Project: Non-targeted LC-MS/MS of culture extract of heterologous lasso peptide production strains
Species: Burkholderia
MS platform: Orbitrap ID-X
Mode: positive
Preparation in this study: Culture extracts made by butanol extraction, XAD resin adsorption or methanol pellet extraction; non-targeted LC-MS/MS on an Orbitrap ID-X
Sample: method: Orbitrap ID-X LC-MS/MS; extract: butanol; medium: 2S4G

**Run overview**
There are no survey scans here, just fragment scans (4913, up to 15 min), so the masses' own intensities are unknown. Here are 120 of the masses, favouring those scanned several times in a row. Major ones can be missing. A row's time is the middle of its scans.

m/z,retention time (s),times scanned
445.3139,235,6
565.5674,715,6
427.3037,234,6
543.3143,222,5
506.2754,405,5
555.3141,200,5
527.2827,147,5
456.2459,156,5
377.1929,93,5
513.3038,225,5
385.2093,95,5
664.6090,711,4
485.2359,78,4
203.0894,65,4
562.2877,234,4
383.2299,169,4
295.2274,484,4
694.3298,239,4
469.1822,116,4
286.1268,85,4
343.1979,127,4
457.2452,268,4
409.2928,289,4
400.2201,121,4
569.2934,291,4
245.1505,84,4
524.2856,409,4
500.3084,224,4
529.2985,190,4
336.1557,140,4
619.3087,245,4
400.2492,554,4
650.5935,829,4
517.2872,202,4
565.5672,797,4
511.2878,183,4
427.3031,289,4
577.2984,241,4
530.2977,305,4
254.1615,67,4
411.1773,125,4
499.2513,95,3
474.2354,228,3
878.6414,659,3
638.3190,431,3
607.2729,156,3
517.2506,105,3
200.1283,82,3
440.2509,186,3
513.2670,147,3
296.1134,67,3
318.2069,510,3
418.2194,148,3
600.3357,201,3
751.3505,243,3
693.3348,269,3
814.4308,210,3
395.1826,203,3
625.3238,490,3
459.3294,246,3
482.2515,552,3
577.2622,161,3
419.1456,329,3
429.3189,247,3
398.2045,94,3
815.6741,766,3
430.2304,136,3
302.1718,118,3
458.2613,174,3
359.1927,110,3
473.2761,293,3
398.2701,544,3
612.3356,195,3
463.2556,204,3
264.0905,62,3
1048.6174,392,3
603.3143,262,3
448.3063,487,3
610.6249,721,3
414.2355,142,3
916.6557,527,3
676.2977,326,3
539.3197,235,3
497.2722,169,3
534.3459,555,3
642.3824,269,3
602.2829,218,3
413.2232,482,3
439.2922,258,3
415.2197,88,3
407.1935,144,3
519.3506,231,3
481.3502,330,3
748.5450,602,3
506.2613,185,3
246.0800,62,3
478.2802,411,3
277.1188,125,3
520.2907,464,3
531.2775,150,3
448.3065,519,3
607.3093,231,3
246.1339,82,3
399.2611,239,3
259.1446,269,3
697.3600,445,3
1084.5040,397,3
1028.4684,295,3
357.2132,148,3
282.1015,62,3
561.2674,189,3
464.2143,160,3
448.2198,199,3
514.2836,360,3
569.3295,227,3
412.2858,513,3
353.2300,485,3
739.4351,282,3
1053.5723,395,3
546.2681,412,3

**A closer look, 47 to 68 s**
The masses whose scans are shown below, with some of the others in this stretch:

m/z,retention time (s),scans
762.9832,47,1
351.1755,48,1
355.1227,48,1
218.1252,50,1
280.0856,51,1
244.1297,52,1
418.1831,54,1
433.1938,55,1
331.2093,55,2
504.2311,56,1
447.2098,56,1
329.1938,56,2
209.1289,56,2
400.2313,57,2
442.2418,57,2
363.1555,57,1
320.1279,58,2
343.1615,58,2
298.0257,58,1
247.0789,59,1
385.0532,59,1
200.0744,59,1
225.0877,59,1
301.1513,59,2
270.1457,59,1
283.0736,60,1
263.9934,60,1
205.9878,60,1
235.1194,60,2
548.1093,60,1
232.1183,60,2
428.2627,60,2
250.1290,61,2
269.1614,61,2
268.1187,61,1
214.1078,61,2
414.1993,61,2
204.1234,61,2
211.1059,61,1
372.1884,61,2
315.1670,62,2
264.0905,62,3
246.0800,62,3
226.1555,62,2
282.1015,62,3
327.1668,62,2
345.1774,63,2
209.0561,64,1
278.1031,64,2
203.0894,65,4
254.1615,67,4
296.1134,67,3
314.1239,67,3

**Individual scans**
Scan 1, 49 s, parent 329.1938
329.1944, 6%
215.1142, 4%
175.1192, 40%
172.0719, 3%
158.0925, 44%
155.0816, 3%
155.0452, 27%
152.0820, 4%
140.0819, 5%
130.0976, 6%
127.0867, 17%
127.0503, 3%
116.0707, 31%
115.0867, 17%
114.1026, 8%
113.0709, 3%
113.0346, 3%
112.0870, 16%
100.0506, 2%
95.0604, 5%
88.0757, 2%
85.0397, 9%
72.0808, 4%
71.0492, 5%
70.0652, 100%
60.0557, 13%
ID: Assigned product ions: 175.1192 C6H15N4O2+, 158.0925 C6H12N3O2+, 70.0652 C4H8N+. Level 3: related to the [M+H]+ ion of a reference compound, CCC(C)C(N)C(=O)N1CCCC1C(=O)NC(CCCN=C(N)N)C(=O)O, with -C4H8 (-56.0626 Da). 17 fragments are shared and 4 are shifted. Likely C13H24N6O4, observed as [M+H]+. The link is tentative.

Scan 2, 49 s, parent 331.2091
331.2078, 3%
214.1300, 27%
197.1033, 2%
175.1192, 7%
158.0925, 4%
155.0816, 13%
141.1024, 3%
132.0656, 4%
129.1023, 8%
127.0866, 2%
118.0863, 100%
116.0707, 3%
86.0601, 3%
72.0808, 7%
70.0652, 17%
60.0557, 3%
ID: Likely formula C13H26N6O4 ([M+H]+, ion C13H27N6O4+). A better scan would help confirm this.

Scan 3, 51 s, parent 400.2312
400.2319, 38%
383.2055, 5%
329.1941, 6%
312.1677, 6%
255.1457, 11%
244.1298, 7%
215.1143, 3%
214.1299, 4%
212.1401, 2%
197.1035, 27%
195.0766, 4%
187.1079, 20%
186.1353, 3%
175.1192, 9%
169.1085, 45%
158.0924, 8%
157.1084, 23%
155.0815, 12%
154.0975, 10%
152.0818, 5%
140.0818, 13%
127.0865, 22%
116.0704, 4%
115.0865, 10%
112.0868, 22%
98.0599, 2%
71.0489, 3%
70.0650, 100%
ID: Likely formula C16H29N7O5 ([M+H]+, ion C16H30N7O5+). Likely class: Polypeptides.

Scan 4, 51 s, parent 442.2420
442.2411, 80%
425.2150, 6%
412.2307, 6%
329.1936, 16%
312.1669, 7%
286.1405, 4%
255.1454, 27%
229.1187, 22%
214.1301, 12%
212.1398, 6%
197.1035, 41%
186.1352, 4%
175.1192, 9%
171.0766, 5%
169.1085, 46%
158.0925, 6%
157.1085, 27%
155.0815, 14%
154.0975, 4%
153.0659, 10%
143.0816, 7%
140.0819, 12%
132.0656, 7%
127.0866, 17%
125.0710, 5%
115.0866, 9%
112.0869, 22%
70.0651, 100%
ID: Assigned product ions: 255.1454 C11H19N4O3+, 197.1035 C8H13N4O2+, 169.1085 C7H13N4O+, 70.0651 C4H8N+. Likely formula C18H31N7O6 ([M+H]+, ion C18H32N7O6+). Likely class: Polypeptides.

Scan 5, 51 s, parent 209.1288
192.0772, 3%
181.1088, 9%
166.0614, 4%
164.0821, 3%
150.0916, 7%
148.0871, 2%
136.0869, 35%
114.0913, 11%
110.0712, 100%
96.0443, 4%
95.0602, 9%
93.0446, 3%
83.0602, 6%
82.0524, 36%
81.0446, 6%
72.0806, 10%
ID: Tentative composition C11H17N2O2+.

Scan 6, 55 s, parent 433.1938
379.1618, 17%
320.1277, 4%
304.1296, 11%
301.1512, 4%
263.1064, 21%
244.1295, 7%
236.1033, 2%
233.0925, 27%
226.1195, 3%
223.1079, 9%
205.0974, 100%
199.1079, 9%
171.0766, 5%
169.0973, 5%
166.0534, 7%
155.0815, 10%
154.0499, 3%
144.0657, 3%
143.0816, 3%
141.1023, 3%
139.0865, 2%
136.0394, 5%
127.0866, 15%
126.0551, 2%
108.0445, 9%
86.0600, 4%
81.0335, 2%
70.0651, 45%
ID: Mass differences fit 3 H2O to 379.1618. Small ions: 155.0815 C7H11N2O2+, 127.0866 C6H11N2O+, 108.0445 C6H6NO+, 70.0651 C4H8N+. Often a marker: 70.0651 (proline immonium); isomers are possible. Ranked ion formulas (unconfirmed): C17H29N4O9+ 0.34. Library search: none.

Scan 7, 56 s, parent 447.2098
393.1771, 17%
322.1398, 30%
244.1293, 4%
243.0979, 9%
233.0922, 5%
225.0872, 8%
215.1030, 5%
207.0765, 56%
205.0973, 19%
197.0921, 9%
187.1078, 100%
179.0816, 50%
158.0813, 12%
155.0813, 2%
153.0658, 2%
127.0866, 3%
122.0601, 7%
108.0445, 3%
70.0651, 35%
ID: Mass differences fit 3 H2O to 393.1771. Small ions: 158.0813 C7H12NO3+, 122.0601 C7H8NO+, 70.0651 C4H8N+. Often a marker: 70.0651 (proline immonium); isomers are possible. Formula: undetermined. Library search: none.

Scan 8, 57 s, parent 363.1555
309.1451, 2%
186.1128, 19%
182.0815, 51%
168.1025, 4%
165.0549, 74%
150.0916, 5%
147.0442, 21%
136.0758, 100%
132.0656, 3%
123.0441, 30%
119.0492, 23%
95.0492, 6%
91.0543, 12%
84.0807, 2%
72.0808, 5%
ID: Assigned ions: 182.0815 C9H12NO3+, 165.0549 C9H9O3+, 147.0442 C9H7O2+, 136.0758 C8H10NO+, 123.0441 C7H7O2+, 119.0492 C8H7O+. The ion is C18H23N2O6+. Likely class: Carboxylic acids and derivatives.

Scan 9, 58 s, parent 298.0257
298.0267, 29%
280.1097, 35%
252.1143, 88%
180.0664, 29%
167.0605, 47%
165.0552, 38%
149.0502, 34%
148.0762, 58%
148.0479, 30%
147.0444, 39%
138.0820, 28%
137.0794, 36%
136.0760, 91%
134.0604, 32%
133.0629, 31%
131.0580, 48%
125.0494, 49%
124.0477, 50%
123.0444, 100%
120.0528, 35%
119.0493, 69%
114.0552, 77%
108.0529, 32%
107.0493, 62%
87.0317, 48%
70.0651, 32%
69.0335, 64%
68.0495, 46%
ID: Small ions: 70.0651 C4H8N+, 69.0335 C4H5O+, 68.0495 C4H6N+. Often a marker: 70.0651 (proline immonium); isomers are possible. Formula: undetermined. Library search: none.

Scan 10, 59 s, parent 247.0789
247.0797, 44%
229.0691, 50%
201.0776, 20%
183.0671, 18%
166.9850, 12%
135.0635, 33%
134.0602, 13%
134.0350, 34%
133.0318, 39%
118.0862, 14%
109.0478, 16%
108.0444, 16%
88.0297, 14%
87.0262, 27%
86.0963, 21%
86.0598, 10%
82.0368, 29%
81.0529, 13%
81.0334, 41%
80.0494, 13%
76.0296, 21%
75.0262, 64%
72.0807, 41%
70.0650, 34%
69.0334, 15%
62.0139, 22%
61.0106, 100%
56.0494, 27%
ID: Mass differences fit H2O to 229.0691. Small ions: 108.0444 C6H6NO+, 81.0334 C5H5O+, 72.0807 C4H10N+, 70.0650 C4H8N+, 56.0494 C3H6N+. Often a marker: 70.0650 (proline immonium); isomers are possible. Formula: undetermined. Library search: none.

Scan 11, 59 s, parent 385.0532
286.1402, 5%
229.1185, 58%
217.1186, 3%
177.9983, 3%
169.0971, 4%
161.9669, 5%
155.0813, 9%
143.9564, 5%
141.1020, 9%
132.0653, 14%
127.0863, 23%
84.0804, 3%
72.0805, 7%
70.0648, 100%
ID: Small ions: 155.0813 C7H11N2O2+, 141.1020 C7H13N2O+, 132.0653 C5H10NO3+, 127.0863 C6H11N2O+, 70.0648 C4H8N+. Often a marker: 70.0648 (proline immonium); isomers are possible. Formula: undetermined. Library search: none.

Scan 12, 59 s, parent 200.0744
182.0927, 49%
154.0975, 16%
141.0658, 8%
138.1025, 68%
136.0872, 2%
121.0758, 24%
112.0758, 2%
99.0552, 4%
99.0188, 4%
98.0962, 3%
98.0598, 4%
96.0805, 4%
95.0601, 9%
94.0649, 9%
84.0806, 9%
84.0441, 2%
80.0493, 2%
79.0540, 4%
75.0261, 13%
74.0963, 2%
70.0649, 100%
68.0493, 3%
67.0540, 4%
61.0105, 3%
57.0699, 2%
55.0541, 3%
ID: Fragment formulas: 96.0805 C6H10N+, 94.0649 C6H8N+, 84.0806 C5H10N+, 75.0261 C3H7S+, 70.0649 C4H8N+, 67.0540 C5H7+. Tentatively Captopril, CC(CS)C(=O)N1CCCC1C(=O)O (C9H15NO3S, [M+H-H2O]+).

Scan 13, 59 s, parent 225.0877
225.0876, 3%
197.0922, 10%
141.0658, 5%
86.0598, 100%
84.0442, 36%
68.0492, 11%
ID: Fragment formulas: 197.0922 C9H13N2O3+, 141.0658 C6H9N2O2+, 86.0598 C4H8NO+, 84.0442 C4H6NO+, 68.0492 C4H6N+. The ion is C10H13N2O4+. Likely class: Carboxylic acids and derivatives.
Structure candidates, most likely first: O=C(O)CCC1NC(=O)C2CC(O)CN2C1=O as [M+H-H2O]+ (in silico): 0.18; O=C1CC2C(=O)N3CC(O)CC3C(=O)N2C1 as [M+H]+: 0.05; none of these: 0.77

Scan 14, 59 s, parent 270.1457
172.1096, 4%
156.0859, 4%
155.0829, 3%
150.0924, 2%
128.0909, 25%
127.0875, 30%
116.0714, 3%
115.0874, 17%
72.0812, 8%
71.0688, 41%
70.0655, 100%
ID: Fragments: 127.0875 C6H11N2O+, 115.0874 C5H11N2O+, 72.0812 C4H10N+, 70.0655 C4H8N+. Likely formula C12H19N3O4 ([M+H]+, ion C12H20N3O4+).
Structure candidates for C12H19N3O4 [M+H]+, most likely first: Pro-Gly-Pro, O=C(NCC(=O)N1CCCC1C(=O)O)C1CCCN1: 0.19; Gly-Pro-Pro, NCC(=O)N1CCCC1C(=O)N1CCCC1C(=O)O: 0.10; none of these: 0.71

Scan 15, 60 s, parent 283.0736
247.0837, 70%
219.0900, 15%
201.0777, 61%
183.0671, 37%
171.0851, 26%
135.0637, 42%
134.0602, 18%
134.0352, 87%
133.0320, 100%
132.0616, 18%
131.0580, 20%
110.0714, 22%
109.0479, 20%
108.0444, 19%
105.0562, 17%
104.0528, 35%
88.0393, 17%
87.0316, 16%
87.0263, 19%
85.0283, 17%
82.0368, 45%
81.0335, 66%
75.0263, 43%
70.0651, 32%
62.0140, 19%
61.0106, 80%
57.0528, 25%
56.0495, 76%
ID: Small ions: 108.0444 C6H6NO+, 85.0283 C4H5O2+, 81.0335 C5H5O+, 70.0651 C4H8N+, 56.0495 C3H6N+. Often a marker: 70.0651 (proline immonium); isomers are possible. Formula: undetermined. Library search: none.

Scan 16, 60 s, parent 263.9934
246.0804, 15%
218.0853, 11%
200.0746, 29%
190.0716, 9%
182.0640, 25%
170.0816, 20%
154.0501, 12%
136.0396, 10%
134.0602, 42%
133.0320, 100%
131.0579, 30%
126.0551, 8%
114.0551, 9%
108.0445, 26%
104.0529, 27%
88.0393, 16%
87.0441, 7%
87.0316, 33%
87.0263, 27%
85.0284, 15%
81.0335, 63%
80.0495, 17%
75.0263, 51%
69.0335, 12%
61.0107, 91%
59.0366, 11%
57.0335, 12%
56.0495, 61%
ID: Reads as inorganic or metal-containing ion. A better scan would help confirm this.

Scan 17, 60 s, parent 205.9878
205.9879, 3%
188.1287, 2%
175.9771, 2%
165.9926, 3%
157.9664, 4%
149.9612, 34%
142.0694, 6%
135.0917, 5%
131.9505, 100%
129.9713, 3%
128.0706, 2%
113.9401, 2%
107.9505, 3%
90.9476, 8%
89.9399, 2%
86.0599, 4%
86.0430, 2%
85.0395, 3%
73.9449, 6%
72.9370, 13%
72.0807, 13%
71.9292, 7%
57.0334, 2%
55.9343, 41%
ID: Reads as inorganic or metal-containing ion.

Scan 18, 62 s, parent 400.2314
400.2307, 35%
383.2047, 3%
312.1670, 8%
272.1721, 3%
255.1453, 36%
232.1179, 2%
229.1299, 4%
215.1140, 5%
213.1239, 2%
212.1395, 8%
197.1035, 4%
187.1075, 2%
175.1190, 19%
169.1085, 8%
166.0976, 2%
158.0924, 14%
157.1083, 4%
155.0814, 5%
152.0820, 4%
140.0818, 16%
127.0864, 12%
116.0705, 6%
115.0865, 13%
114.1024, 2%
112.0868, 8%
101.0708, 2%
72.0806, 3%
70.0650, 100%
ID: Peaks explained: 255.1453 C11H19N4O3+, 175.1190 C6H15N4O2+, 70.0650 C4H8N+. Likely formula C16H29N7O5 ([M+H]+, ion C16H30N7O5+). Likely class: Polypeptides.

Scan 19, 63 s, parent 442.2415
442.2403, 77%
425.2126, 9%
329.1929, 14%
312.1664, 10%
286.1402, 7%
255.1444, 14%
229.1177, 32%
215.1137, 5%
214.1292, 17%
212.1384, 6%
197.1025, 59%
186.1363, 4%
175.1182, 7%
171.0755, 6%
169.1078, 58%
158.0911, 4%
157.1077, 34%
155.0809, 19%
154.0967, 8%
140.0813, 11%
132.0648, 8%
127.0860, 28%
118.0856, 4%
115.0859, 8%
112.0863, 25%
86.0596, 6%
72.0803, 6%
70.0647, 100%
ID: Likely formula C18H31N7O6 ([M+H]+, ion C18H32N7O6+). Likely class: Polypeptides.

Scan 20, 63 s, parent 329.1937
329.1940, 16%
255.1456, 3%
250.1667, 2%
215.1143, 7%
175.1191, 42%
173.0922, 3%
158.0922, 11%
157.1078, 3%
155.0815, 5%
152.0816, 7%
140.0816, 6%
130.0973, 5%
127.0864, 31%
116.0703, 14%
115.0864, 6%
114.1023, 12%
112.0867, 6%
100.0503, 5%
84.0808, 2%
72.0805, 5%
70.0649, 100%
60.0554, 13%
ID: Assigned product ions: 175.1191 C6H15N4O2+, 127.0864 C6H11N2O+, 116.0703 C5H10NO2+, 70.0649 C4H8N+. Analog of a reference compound (CCC(C)C(N)C(=O)N1CCCC1C(=O)NC(CCCN=C(N)N)C(=O)O); mass difference -56.0626, -C4H8. (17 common, 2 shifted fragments) Likely C13H24N6O4, observed as [M+H]+. The scaffold is a hypothesis.

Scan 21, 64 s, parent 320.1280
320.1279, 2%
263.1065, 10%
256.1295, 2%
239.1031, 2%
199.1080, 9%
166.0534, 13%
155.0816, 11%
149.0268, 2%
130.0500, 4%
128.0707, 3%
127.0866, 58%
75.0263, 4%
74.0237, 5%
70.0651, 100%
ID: Assigned ions: 166.0534 C5H12NO3S+, 155.0816 C7H11N2O2+, 127.0866 C6H11N2O+, 70.0651 C4H8N+. Likely formula C12H21N3O5S ([M+H]+, ion C12H22N3O5S+). Likely class: Polypeptides.
Structure candidates for C12H21N3O5S [M+H]+, most likely first: CS(=O)CCC(NC(=O)C1CCCN1C(=O)CN)C(=O)O (in silico): 0.22; none of these: 0.78

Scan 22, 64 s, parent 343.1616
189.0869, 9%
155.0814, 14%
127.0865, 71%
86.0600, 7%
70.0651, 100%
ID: Fragment formulas: 155.0814 C7H11N2O2+, 127.0865 C6H11N2O+, 70.0651 C4H8N+. Likely formula C14H22N4O6 ([M+H]+, ion C14H23N4O6+). Likely class: Carboxylic acids and derivatives.
Structure candidates for C14H22N4O6 [M+H]+, most likely first: NCC(=O)N1CCCC1C(=O)N1CC(O)CC1C(=O)NCC(=O)O (in silico): 0.20; none of these: 0.80

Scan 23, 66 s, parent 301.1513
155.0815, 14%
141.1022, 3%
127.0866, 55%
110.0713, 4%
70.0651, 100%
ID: Fragments: 155.0815 C7H11N2O2+, 127.0866 C6H11N2O+, 110.0713 C5H8N3+, 70.0651 C4H8N+. Likely formula C12H20N4O5 ([M+H]+, ion C12H21N4O5+). Likely class: Polypeptides.
Structure candidates for C12H20N4O5 [M+H]+, most likely first: CC(NC(=O)C1CCCN1C(=O)CN)C(=O)NCC(=O)O (in silico): 0.14; none of these: 0.86

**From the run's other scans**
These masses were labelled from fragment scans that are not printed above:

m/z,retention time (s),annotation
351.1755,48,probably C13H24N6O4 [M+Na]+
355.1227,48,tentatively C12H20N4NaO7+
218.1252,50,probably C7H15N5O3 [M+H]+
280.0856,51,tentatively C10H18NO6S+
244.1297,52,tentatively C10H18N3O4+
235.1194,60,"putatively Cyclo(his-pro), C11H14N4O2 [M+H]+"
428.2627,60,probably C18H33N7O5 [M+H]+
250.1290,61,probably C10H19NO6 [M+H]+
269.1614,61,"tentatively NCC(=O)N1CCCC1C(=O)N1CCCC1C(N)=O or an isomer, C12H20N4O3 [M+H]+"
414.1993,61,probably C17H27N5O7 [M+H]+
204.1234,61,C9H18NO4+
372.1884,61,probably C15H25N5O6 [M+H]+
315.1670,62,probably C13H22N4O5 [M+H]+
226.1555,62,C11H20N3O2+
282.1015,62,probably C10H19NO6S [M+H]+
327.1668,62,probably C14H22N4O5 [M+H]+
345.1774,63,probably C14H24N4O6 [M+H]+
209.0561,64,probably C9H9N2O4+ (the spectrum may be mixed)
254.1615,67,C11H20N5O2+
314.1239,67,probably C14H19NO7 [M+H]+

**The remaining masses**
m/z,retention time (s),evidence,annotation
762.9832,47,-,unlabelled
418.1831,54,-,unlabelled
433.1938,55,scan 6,unlabelled
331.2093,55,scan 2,probably C13H26N6O4 [M+H]+
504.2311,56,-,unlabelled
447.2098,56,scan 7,unlabelled
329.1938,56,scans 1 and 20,probably C13H24N6O4 [M+H]+
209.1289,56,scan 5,tentatively C11H17N2O2+
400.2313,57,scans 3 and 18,probably C16H29N7O5 [M+H]+
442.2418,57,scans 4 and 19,probably C18H31N7O6 [M+H]+
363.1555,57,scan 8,C18H23N2O6+
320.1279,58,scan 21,probably C12H21N3O5S [M+H]+
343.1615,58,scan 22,probably C14H22N4O6 [M+H]+
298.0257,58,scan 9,unlabelled
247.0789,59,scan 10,unlabelled
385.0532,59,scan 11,unlabelled
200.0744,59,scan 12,"tentatively Captopril, C9H15NO3S [M+H-H2O]+"
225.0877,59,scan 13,C10H13N2O4+
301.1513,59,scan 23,probably C12H20N4O5 [M+H]+
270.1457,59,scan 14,probably C12H19N3O4 [M+H]+
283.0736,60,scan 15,unlabelled
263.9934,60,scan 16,probably an inorganic or metal-containing ion
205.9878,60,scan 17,probably an inorganic or metal-containing ion
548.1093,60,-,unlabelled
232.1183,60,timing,probably [M+H-H2O]+ of the molecule that gives 250.1290 (C10H19NO6)
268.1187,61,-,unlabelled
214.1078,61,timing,probably [M+H-2H2O]+ of the molecule that gives 250.1290 (C10H19NO6)
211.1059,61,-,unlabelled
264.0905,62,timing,probably [M+H-H2O]+ of the molecule that gives 282.1015 (C10H19NO6S)
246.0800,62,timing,probably [M+H-2H2O]+ of the molecule that gives 282.1015 (C10H19NO6S)
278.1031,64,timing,probably [M+H-2H2O]+ of the molecule that gives 314.1239 (C14H19NO7)
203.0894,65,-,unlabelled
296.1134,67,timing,probably [M+H-H2O]+ of the molecule that gives 314.1239 (C14H19NO7)

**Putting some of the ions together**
- At 61 s, 3 masses probably come from one molecule, C10H19NO6: 250.1290 [M+H]+, 232.1183 [M+H-H2O]+ and 214.1078 [M+H-2H2O]+.
- At 62 s, 3 masses probably come from one molecule, C10H19NO6S: 282.1015 [M+H]+, 264.0905 [M+H-H2O]+ and 246.0800 [M+H-2H2O]+.
- At 67 s, 3 masses probably come from one molecule, C14H19NO7: 314.1239 [M+H]+, 296.1134 [M+H-H2O]+ and 278.1031 [M+H-2H2O]+.